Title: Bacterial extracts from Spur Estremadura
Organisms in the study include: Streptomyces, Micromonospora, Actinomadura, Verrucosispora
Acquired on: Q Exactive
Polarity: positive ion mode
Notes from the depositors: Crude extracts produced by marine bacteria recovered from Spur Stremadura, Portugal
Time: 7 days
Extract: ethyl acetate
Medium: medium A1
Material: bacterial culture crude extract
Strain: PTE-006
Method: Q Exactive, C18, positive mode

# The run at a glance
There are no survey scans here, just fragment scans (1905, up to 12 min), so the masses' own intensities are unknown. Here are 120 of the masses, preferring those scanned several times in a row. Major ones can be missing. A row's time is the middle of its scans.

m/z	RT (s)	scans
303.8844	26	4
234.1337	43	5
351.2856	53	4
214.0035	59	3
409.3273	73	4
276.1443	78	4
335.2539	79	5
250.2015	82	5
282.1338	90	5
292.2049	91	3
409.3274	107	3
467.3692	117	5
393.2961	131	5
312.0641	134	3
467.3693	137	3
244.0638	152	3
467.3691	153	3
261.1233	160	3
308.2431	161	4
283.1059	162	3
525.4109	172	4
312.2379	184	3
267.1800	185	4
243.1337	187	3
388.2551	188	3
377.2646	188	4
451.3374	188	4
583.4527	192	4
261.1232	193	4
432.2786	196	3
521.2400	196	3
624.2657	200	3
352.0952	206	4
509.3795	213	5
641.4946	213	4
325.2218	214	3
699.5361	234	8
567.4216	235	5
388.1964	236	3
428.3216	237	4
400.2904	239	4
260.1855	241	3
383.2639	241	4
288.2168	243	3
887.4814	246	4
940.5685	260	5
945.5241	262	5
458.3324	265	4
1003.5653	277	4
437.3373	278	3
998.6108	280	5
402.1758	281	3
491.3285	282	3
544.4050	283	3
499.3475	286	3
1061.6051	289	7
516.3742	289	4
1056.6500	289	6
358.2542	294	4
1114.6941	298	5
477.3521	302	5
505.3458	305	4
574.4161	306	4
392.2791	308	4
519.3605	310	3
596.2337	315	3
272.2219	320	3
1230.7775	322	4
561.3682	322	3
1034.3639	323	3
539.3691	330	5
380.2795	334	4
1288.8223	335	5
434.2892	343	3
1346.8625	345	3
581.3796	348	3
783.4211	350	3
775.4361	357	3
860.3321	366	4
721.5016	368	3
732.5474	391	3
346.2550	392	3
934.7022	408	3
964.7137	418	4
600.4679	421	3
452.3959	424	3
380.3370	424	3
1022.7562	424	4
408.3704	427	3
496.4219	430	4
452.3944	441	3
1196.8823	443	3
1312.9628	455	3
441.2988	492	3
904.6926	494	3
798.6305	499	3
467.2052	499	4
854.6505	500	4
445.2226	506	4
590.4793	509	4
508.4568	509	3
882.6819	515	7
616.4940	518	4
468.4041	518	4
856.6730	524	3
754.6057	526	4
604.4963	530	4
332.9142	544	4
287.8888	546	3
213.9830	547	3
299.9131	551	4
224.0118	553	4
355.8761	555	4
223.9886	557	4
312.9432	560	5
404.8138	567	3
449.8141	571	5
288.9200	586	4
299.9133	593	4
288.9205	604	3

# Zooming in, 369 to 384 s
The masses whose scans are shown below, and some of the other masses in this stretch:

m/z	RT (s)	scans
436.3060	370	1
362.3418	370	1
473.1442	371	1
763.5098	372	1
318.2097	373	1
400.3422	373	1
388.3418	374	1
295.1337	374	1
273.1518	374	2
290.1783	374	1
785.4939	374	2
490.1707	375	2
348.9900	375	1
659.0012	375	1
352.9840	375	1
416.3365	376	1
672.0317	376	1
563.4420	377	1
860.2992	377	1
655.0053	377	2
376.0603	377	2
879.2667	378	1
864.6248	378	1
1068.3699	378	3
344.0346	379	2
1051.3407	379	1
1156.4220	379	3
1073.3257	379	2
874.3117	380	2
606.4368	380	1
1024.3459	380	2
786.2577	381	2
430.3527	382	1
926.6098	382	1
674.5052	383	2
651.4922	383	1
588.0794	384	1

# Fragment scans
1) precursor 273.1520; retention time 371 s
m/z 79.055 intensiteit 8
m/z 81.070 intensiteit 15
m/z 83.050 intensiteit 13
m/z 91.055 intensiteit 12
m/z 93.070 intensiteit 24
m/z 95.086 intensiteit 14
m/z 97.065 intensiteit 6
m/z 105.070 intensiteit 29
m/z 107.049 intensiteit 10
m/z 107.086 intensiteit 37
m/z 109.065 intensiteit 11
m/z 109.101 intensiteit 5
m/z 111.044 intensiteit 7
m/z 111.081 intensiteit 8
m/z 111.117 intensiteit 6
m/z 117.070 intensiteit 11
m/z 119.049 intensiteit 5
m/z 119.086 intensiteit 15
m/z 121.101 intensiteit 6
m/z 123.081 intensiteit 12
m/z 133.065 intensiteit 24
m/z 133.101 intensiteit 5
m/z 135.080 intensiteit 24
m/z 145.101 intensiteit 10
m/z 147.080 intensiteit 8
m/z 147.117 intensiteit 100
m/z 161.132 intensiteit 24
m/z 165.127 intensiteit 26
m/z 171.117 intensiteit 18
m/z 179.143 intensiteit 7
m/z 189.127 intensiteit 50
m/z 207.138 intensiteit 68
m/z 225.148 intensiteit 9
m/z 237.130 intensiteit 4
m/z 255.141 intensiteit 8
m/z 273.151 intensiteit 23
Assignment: Tentative composition C14H25O3S+. Confidence 0.63.
Annotated peaks:
- 273.151 = C14H25O3S+ precursor
- 255.141 = C14H23O2S+ loss of H2O
- 237.130 = C14H21OS+ loss of 2 H2O
- 225.148 = C13H21O3+ loss of CH4S
- 207.138 = C13H19O2+
- 189.127 = C13H17O+
- 179.143 = C12H19O+ loss of C2H6O2S
- 171.117 = C13H15+
- 165.127 = C11H17O+
- 161.132 = C12H17+
- 147.117 = C11H15+
- 147.080 = C10H11O+
- 145.101 = C11H13+
- 135.080 = C9H11O+
- 133.101 = C10H13+
- 133.065 = C9H9O+
- 123.081 = C8H11O+
- 121.101 = C9H13+
- 119.086 = C9H11+
- 119.049 = C8H7O+
- 117.070 = C9H9+
- 111.117 = C8H15+
- 111.081 = C7H11O+
- 111.044 = C6H7O2+
- 109.101 = C8H13+
- 109.065 = C7H9O+
- 107.086 = C8H11+
- 107.049 = C7H7O+
- 105.070 = C8H9+
- 97.065 = C6H9O+
- 95.086 = C7H11+
- 93.070 = C7H9+
- 91.055 = C7H7+
- 83.050 = C5H7O+
- 81.070 = C6H9+
- 79.055 = C6H7+

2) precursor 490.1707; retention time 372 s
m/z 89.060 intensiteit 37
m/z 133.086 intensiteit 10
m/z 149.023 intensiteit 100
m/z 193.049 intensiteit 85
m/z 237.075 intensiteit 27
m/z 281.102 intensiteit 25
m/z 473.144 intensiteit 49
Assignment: Ion C24H28NO10+, likely [M+NH4]+ of C24H24O10; structure open. Confidence 0.97. Likely class: Carboxylic acids and derivatives.
Annotated peaks:
- 473.144 = C24H25O10+ loss of NH3
- 281.102 = C14H17O6+
- 237.075 = C12H13O5+
- 193.049 = C10H9O4+
- 149.023 = C8H5O3+
- 133.086 = C6H13O3+
- 89.060 = C4H9O2+

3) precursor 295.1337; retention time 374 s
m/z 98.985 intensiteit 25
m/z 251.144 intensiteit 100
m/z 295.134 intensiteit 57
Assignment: Ion C14H24NaO3S+, likely [M+Na]+ of C14H24O3S; structure open. This ion alone may not settle the call. Confidence 0.91.
Annotated peaks:
- 295.134 = C14H24NaO3S+ precursor
- 251.144 = C13H24NaOS+ loss of CO2

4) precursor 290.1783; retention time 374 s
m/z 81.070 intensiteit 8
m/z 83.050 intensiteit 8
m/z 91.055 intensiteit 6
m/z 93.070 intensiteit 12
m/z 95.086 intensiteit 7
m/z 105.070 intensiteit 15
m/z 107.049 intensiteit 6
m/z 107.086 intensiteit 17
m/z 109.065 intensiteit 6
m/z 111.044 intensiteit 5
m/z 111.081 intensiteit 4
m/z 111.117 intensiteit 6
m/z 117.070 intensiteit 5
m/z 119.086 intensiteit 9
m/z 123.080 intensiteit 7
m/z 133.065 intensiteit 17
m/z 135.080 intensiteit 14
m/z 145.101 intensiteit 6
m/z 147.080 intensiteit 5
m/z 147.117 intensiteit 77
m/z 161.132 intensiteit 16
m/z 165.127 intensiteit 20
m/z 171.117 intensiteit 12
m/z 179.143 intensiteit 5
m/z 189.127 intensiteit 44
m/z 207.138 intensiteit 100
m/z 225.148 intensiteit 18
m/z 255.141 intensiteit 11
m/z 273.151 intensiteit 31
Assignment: Appears at about the same time as scan 3, and together they fit one molecule, C14H24O3S, as [M+Na]+ there and [M+NH4]+ here. So this ion is probably C14H28NO3S+.
Annotated peaks:
- 273.151 = C14H25O3S+ loss of NH3
- 255.141 = C14H23O2S+ loss of H2O + NH3
- 225.148 = C13H21O3+
- 207.138 = C13H19O2+
- 189.127 = C13H17O+
- 179.143 = C12H19O+
- 171.117 = C13H15+
- 165.127 = C11H17O+
- 161.132 = C12H17+
- 147.117 = C11H15+
- 147.080 = C10H11O+
- 145.101 = C11H13+
- 135.080 = C9H11O+
- 133.065 = C9H9O+
- 123.080 = C8H11O+
- 119.086 = C9H11+
- 117.070 = C9H9+
- 111.117 = C8H15+
- 111.081 = C7H11O+
- 111.044 = C6H7O2+
- 109.065 = C7H9O+
- 107.086 = C8H11+
- 107.049 = C7H7O+
- 105.070 = C8H9+
- 95.086 = C7H11+
- 93.070 = C7H9+
- 91.055 = C7H7+
- 83.050 = C5H7O+
- 81.070 = C6H9+

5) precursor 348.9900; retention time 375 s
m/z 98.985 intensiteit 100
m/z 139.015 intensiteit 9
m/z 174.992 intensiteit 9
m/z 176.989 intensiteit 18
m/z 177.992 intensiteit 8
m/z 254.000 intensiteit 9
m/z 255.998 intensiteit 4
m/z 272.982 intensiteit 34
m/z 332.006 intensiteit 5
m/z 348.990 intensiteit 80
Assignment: Ion formula C9H18Cl3NaO4P+; adduct and structure open.

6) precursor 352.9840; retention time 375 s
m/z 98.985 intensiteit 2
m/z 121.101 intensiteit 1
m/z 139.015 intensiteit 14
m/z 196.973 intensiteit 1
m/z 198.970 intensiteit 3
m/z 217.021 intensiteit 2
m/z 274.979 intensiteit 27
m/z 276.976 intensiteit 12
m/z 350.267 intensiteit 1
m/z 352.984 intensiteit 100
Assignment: Likely inorganic or metal-containing ion. Confidence 0.80.

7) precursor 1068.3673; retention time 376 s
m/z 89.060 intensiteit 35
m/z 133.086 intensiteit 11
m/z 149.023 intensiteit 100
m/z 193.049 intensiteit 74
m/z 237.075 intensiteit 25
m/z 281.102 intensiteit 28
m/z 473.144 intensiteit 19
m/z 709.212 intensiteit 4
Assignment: Ion C52H62NO23+, likely [M+NH4]+ of C52H58O23; structure open. Confidence 0.74.
Annotated peaks:
- 709.212 = C36H37O15+
- 473.144 = C24H25O10+
- 281.102 = C14H17O6+
- 237.075 = C12H13O5+
- 193.049 = C10H9O4+
- 149.023 = C8H5O3+
- 133.086 = C6H13O3+
- 89.060 = C4H9O2+
Candidates for C52H58O23 [M+NH4]+, with the chance of each:
- Cochphthester G, O=C(OCCOCCO)c1ccccc1C(=O)OCCOCCOC(=O)c1ccccc1C(=O)OCCOCCOC(=O)c1ccccc1C(=O)OCCOCCOC(=O)c1ccccc1C(=O)OCCOCCO (0.14)
- O=C(OCCO)c1ccccc1C(=O)OCCOCCOC(=O)c1ccccc1C(=O)OCCOCCOC(=O)c1ccccc1C(=O)OCCOCCOC(=O)c1ccccc1C(=O)OCCOCCOCCO (in silico) (0.04)
- not listed (0.82)

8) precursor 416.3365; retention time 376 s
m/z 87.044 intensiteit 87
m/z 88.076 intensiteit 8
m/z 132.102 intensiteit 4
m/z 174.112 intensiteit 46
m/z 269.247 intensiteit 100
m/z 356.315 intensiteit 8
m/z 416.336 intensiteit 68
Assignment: Ion formula C23H46NO5+; adduct and structure open. Confidence 0.99. Likely class: Fatty Acyls.
Annotated peaks:
- 416.336 = C23H46NO5+ precursor
- 356.315 = C21H42NO3+ loss of C2H4O2
- 269.247 = C17H33O2+
- 174.112 = C8H16NO3+
- 132.102 = C6H14NO2+
- 88.076 = C4H10NO+
- 87.044 = C4H7O2+

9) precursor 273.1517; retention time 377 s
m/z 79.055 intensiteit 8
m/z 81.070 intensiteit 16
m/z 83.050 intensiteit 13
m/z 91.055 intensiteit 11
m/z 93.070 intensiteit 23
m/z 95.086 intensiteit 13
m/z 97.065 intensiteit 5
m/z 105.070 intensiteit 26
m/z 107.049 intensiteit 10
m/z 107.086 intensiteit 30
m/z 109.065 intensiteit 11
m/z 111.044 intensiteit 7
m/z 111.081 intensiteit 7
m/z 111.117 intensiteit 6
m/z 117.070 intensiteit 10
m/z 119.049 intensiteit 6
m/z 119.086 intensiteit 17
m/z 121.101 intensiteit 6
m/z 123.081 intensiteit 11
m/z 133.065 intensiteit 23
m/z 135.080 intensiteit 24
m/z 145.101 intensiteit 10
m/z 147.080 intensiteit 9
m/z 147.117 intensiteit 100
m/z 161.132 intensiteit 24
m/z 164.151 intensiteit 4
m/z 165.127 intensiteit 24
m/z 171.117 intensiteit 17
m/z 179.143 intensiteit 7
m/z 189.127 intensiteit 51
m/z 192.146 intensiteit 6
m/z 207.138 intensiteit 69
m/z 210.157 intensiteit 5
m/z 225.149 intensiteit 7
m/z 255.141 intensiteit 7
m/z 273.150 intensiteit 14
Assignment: Appears at about the same time as scan 3, and the two masses fit one molecule, C14H24O3S, as [M+Na]+ there and [M+H]+ here. The ion is then C14H25O3S+.
Annotated peaks:
- 273.150 = C14H25O3S+ precursor
- 255.141 = C14H23O2S+ loss of H2O
- 225.149 = C13H21O3+ loss of CH4S
- 207.138 = C13H19O2+
- 189.127 = C13H17O+
- 179.143 = C12H19O+ loss of C2H6O2S
- 171.117 = C13H15+
- 165.127 = C11H17O+
- 161.132 = C12H17+
- 147.117 = C11H15+
- 147.080 = C10H11O+
- 145.101 = C11H13+
- 135.080 = C9H11O+
- 133.065 = C9H9O+
- 123.081 = C8H11O+
- 121.101 = C9H13+
- 119.086 = C9H11+
- 119.049 = C8H7O+
- 117.070 = C9H9+
- 111.117 = C8H15+
- 111.081 = C7H11O+
- 111.044 = C6H7O2+
- 109.065 = C7H9O+
- 107.086 = C8H11+
- 107.049 = C7H7O+
- 105.070 = C8H9+
- 97.065 = C6H9O+
- 95.086 = C7H11+
- 93.070 = C7H9+
- 91.055 = C7H7+
- 83.050 = C5H7O+
- 81.070 = C6H9+
- 79.055 = C6H7+

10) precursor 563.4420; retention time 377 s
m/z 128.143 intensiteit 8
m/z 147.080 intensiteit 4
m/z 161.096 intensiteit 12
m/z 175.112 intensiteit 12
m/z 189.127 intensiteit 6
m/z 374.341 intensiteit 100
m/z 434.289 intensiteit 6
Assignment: Tentative composition C33H59N2O5+. This scan alone may not settle the call. Confidence 0.80.
Annotated peaks:
- 434.289 = C25H40NO5+
- 374.341 = C25H44NO+
- 189.127 = C13H17O+
- 175.112 = C12H15O+
- 161.096 = C11H13O+
- 147.080 = C10H11O+
- 128.143 = C8H18N+

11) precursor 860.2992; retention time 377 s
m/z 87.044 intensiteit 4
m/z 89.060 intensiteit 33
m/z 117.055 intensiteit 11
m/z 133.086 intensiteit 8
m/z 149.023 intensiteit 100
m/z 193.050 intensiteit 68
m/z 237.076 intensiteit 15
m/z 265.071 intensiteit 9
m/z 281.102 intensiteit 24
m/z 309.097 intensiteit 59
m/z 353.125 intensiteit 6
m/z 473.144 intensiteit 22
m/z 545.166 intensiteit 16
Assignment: Fragments with one fitting formula: 133.086 C6H13O3+, 117.055 C5H9O3+, 89.060 C4H9O2+.

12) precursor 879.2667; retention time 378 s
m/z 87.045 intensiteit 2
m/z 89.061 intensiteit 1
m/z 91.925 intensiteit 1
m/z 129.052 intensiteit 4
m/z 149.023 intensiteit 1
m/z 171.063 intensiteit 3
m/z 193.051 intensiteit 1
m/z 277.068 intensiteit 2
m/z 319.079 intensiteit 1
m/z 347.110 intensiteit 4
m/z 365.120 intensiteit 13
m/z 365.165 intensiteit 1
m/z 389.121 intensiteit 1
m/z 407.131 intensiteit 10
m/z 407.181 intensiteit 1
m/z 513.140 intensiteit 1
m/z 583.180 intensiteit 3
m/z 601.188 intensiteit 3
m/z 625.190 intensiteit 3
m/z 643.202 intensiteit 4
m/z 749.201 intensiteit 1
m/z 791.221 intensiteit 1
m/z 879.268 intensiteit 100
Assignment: Ion C42H48NaO19+, likely [M+Na]+ of C42H48O19; structure open. This ion alone may not settle the call. Confidence 0.75.
Annotated peaks:
- 879.268 = C42H48NaO19+ precursor
- 791.221 = C40H39O17+
- 625.190 = C30H34NaO13+
- 601.188 = C28H34NaO13+
- 513.140 = C26H25O11+
- 407.181 = C32H23+
- 407.131 = C18H24NaO9+
- 389.121 = C18H22NaO8+
- 365.120 = C16H22NaO8+
- 347.110 = C16H20NaO7+
- 319.079 = C14H16NaO7+
- 277.068 = C12H14NaO6+
- 171.063 = C6H12NaO4+
- 149.023 = C8H5O3+
- 129.052 = C4H10NaO3+
- 89.061 = C4H9O2+
- 87.045 = C4H7O2+

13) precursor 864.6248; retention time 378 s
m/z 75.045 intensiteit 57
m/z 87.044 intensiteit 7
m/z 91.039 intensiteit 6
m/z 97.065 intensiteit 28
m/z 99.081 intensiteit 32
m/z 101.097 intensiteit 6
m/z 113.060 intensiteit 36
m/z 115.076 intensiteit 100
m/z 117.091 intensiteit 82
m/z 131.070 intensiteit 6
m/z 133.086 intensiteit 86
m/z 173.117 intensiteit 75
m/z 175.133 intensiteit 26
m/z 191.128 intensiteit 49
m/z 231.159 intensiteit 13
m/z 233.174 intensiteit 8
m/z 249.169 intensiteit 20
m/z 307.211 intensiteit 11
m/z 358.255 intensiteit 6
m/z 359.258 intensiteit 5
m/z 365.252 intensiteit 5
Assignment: Ion C42H90NO16+, likely [M+NH4]+ of C42H86O16; structure open. Confidence 0.74.
Annotated peaks:
- 359.258 = C23H35O3+
- 358.255 = C26H32N+
- 307.211 = C15H31O6+
- 249.169 = C12H25O5+
- 233.174 = C12H25O4+
- 231.159 = C12H23O4+
- 191.128 = C9H19O4+
- 175.133 = C9H19O3+
- 173.117 = C9H17O3+
- 133.086 = C6H13O3+
- 131.070 = C6H11O3+
- 117.091 = C6H13O2+
- 115.076 = C6H11O2+
- 113.060 = C6H9O2+
- 101.097 = C6H13O+
- 99.081 = C6H11O+
- 97.065 = C6H9O+
- 91.039 = C3H7O3+
- 87.044 = C4H7O2+
- 75.045 = C3H7O2+

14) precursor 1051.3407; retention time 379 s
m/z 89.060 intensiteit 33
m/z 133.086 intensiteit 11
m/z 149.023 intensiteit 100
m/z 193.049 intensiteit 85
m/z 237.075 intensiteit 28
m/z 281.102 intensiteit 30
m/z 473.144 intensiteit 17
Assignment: Comes out with scan 7, and together they fit one molecule, C52H58O23, as [M+NH4]+ there and [M+H]+ here. That would make the ion C52H59O23+.
Annotated peaks:
- 473.144 = C24H25O10+
- 281.102 = C14H17O6+
- 237.075 = C12H13O5+
- 193.049 = C10H9O4+
- 149.023 = C8H5O3+
- 133.086 = C6H13O3+
- 89.060 = C4H9O2+
Candidates for C52H58O23 [M+H]+, with the chance of each:
- Cochphthester G, O=C(OCCOCCO)c1ccccc1C(=O)OCCOCCOC(=O)c1ccccc1C(=O)OCCOCCOC(=O)c1ccccc1C(=O)OCCOCCOC(=O)c1ccccc1C(=O)OCCOCCO (0.16)
- O=C(OCCO)c1ccccc1C(=O)OCCOCCOC(=O)c1ccccc1C(=O)OCCOCCOC(=O)c1ccccc1C(=O)OCCOCCOC(=O)c1ccccc1C(=O)OCCOCCOCCO (in silico) (0.06)
- O=C(O)c1ccccc1C(=O)OCCOCCOCCOCCOC(=O)c1ccccc1C(=O)OCCOCCOC(=O)c1ccccc1C(=O)OCCOCCOCCOCCOC(=O)c1ccccc1C(=O)O (in silico) (0.03)
- not listed (0.75)

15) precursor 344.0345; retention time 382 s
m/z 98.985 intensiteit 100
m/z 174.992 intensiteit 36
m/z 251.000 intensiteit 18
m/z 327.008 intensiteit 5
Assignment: Ion C9H22Cl3NO4P+, likely [M+NH4]+ of C9H18Cl3O4P; structure open.

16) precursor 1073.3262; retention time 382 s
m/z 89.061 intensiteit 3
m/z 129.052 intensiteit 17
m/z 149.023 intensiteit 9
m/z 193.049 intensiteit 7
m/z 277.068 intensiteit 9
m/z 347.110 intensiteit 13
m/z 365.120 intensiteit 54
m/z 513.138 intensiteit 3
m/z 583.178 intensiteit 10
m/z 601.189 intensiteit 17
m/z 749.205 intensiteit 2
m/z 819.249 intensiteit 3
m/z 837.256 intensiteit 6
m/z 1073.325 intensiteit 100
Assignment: Comes out with scan 7, and together they fit one molecule, C52H58O23, as [M+NH4]+ there and [M+Na]+ here. [M+Na]+ of C52H58O23, probably Cochphthester G, O=C(OCCOCCO)c1ccccc1C(=O)OCCOCCOC(=O)c1ccccc1C(=O)OCCOCCOC(=O)c1ccccc1C(=O)OCCOCCOC(=O)c1ccccc1C(=O)OCCOCCO. Confidence 0.74. Likely class: Benzene and substituted derivatives.
Annotated peaks:
- 1073.325 = C52H58NaO23+ precursor
- 749.205 = C36H38NaO16+
- 365.120 = C16H22NaO8+
- 347.110 = C16H20NaO7+
- 277.068 = C12H14NaO6+
- 193.049 = C10H9O4+
- 149.023 = C8H5O3+
- 129.052 = C4H10NaO3+
- 89.061 = C4H9O2+ from *CCOCCO
Candidates for C52H58O23 [M+Na]+, with the chance of each:
- Cochphthester G, O=C(OCCOCCO)c1ccccc1C(=O)OCCOCCOC(=O)c1ccccc1C(=O)OCCOCCOC(=O)c1ccccc1C(=O)OCCOCCOC(=O)c1ccccc1C(=O)OCCOCCO (0.74)
- not listed (0.26)

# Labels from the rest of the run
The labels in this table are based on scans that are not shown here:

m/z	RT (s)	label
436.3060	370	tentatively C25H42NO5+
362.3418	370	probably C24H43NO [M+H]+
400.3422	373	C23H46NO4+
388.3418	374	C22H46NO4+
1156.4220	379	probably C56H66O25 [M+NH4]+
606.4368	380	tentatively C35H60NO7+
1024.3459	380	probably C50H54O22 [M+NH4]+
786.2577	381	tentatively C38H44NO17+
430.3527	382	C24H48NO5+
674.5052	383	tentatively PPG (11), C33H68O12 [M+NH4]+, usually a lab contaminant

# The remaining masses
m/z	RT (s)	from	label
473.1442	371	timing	probably [M+H]+ of the molecule that gives 490.1707 (C24H24O10)
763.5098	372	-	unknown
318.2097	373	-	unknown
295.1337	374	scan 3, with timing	probably [M+Na]+ of the molecule that gives 290.1783 (C14H24O3S)
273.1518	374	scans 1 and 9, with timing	probably [M+H]+ of the molecule that gives 290.1783 (C14H24O3S)
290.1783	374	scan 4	probably C14H24O3S [M+NH4]+
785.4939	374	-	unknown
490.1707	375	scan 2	probably C24H24O10 [M+NH4]+
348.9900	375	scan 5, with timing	probably [M+Na]+ of the molecule that gives 344.0346 (C9H18Cl3O4P)
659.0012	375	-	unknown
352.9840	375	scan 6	probably an inorganic or metal-containing ion
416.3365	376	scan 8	C23H46NO5+
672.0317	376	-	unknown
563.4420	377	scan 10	tentatively C33H59N2O5+
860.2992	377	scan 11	unknown
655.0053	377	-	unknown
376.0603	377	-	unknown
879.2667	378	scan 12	probably C42H48O19 [M+Na]+
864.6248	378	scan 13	probably C42H86O16 [M+NH4]+
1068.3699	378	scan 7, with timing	probably [M+NH4]+ of the molecule that gives 1073.3257 (likely Cochphthester G)
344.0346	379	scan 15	probably C9H18Cl3O4P [M+NH4]+
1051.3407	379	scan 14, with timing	probably [M+H]+ of the molecule that gives 1073.3257 (likely Cochphthester G)
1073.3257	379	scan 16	likely Cochphthester G, C52H58O23 [M+Na]+
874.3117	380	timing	probably [M+NH4]+ of the molecule that gives 879.2667 (C42H48O19)
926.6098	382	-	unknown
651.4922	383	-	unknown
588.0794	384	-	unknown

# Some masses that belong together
- At 374 s, 3 masses probably come from one molecule, C14H24O3S: 290.1783 [M+NH4]+, 273.1518 [M+H]+ and 295.1337 [M+Na]+.
- At 375 s, 2 masses probably come from one molecule, C24H24O10: 490.1707 [M+NH4]+ and 473.1442 [M+H]+.
- At 378 s, 2 masses probably come from one molecule, C42H48O19: 879.2667 [M+Na]+ and 874.3117 [M+NH4]+.
- At 379 s, 2 masses probably come from one molecule, C9H18Cl3O4P: 344.0346 [M+NH4]+ and 348.9900 [M+Na]+.
- At 379 s, 3 masses probably come from one molecule, likely Cochphthester G (C52H58O23): 1073.3257 [M+Na]+, 1051.3407 [M+H]+ and 1068.3699 [M+NH4]+.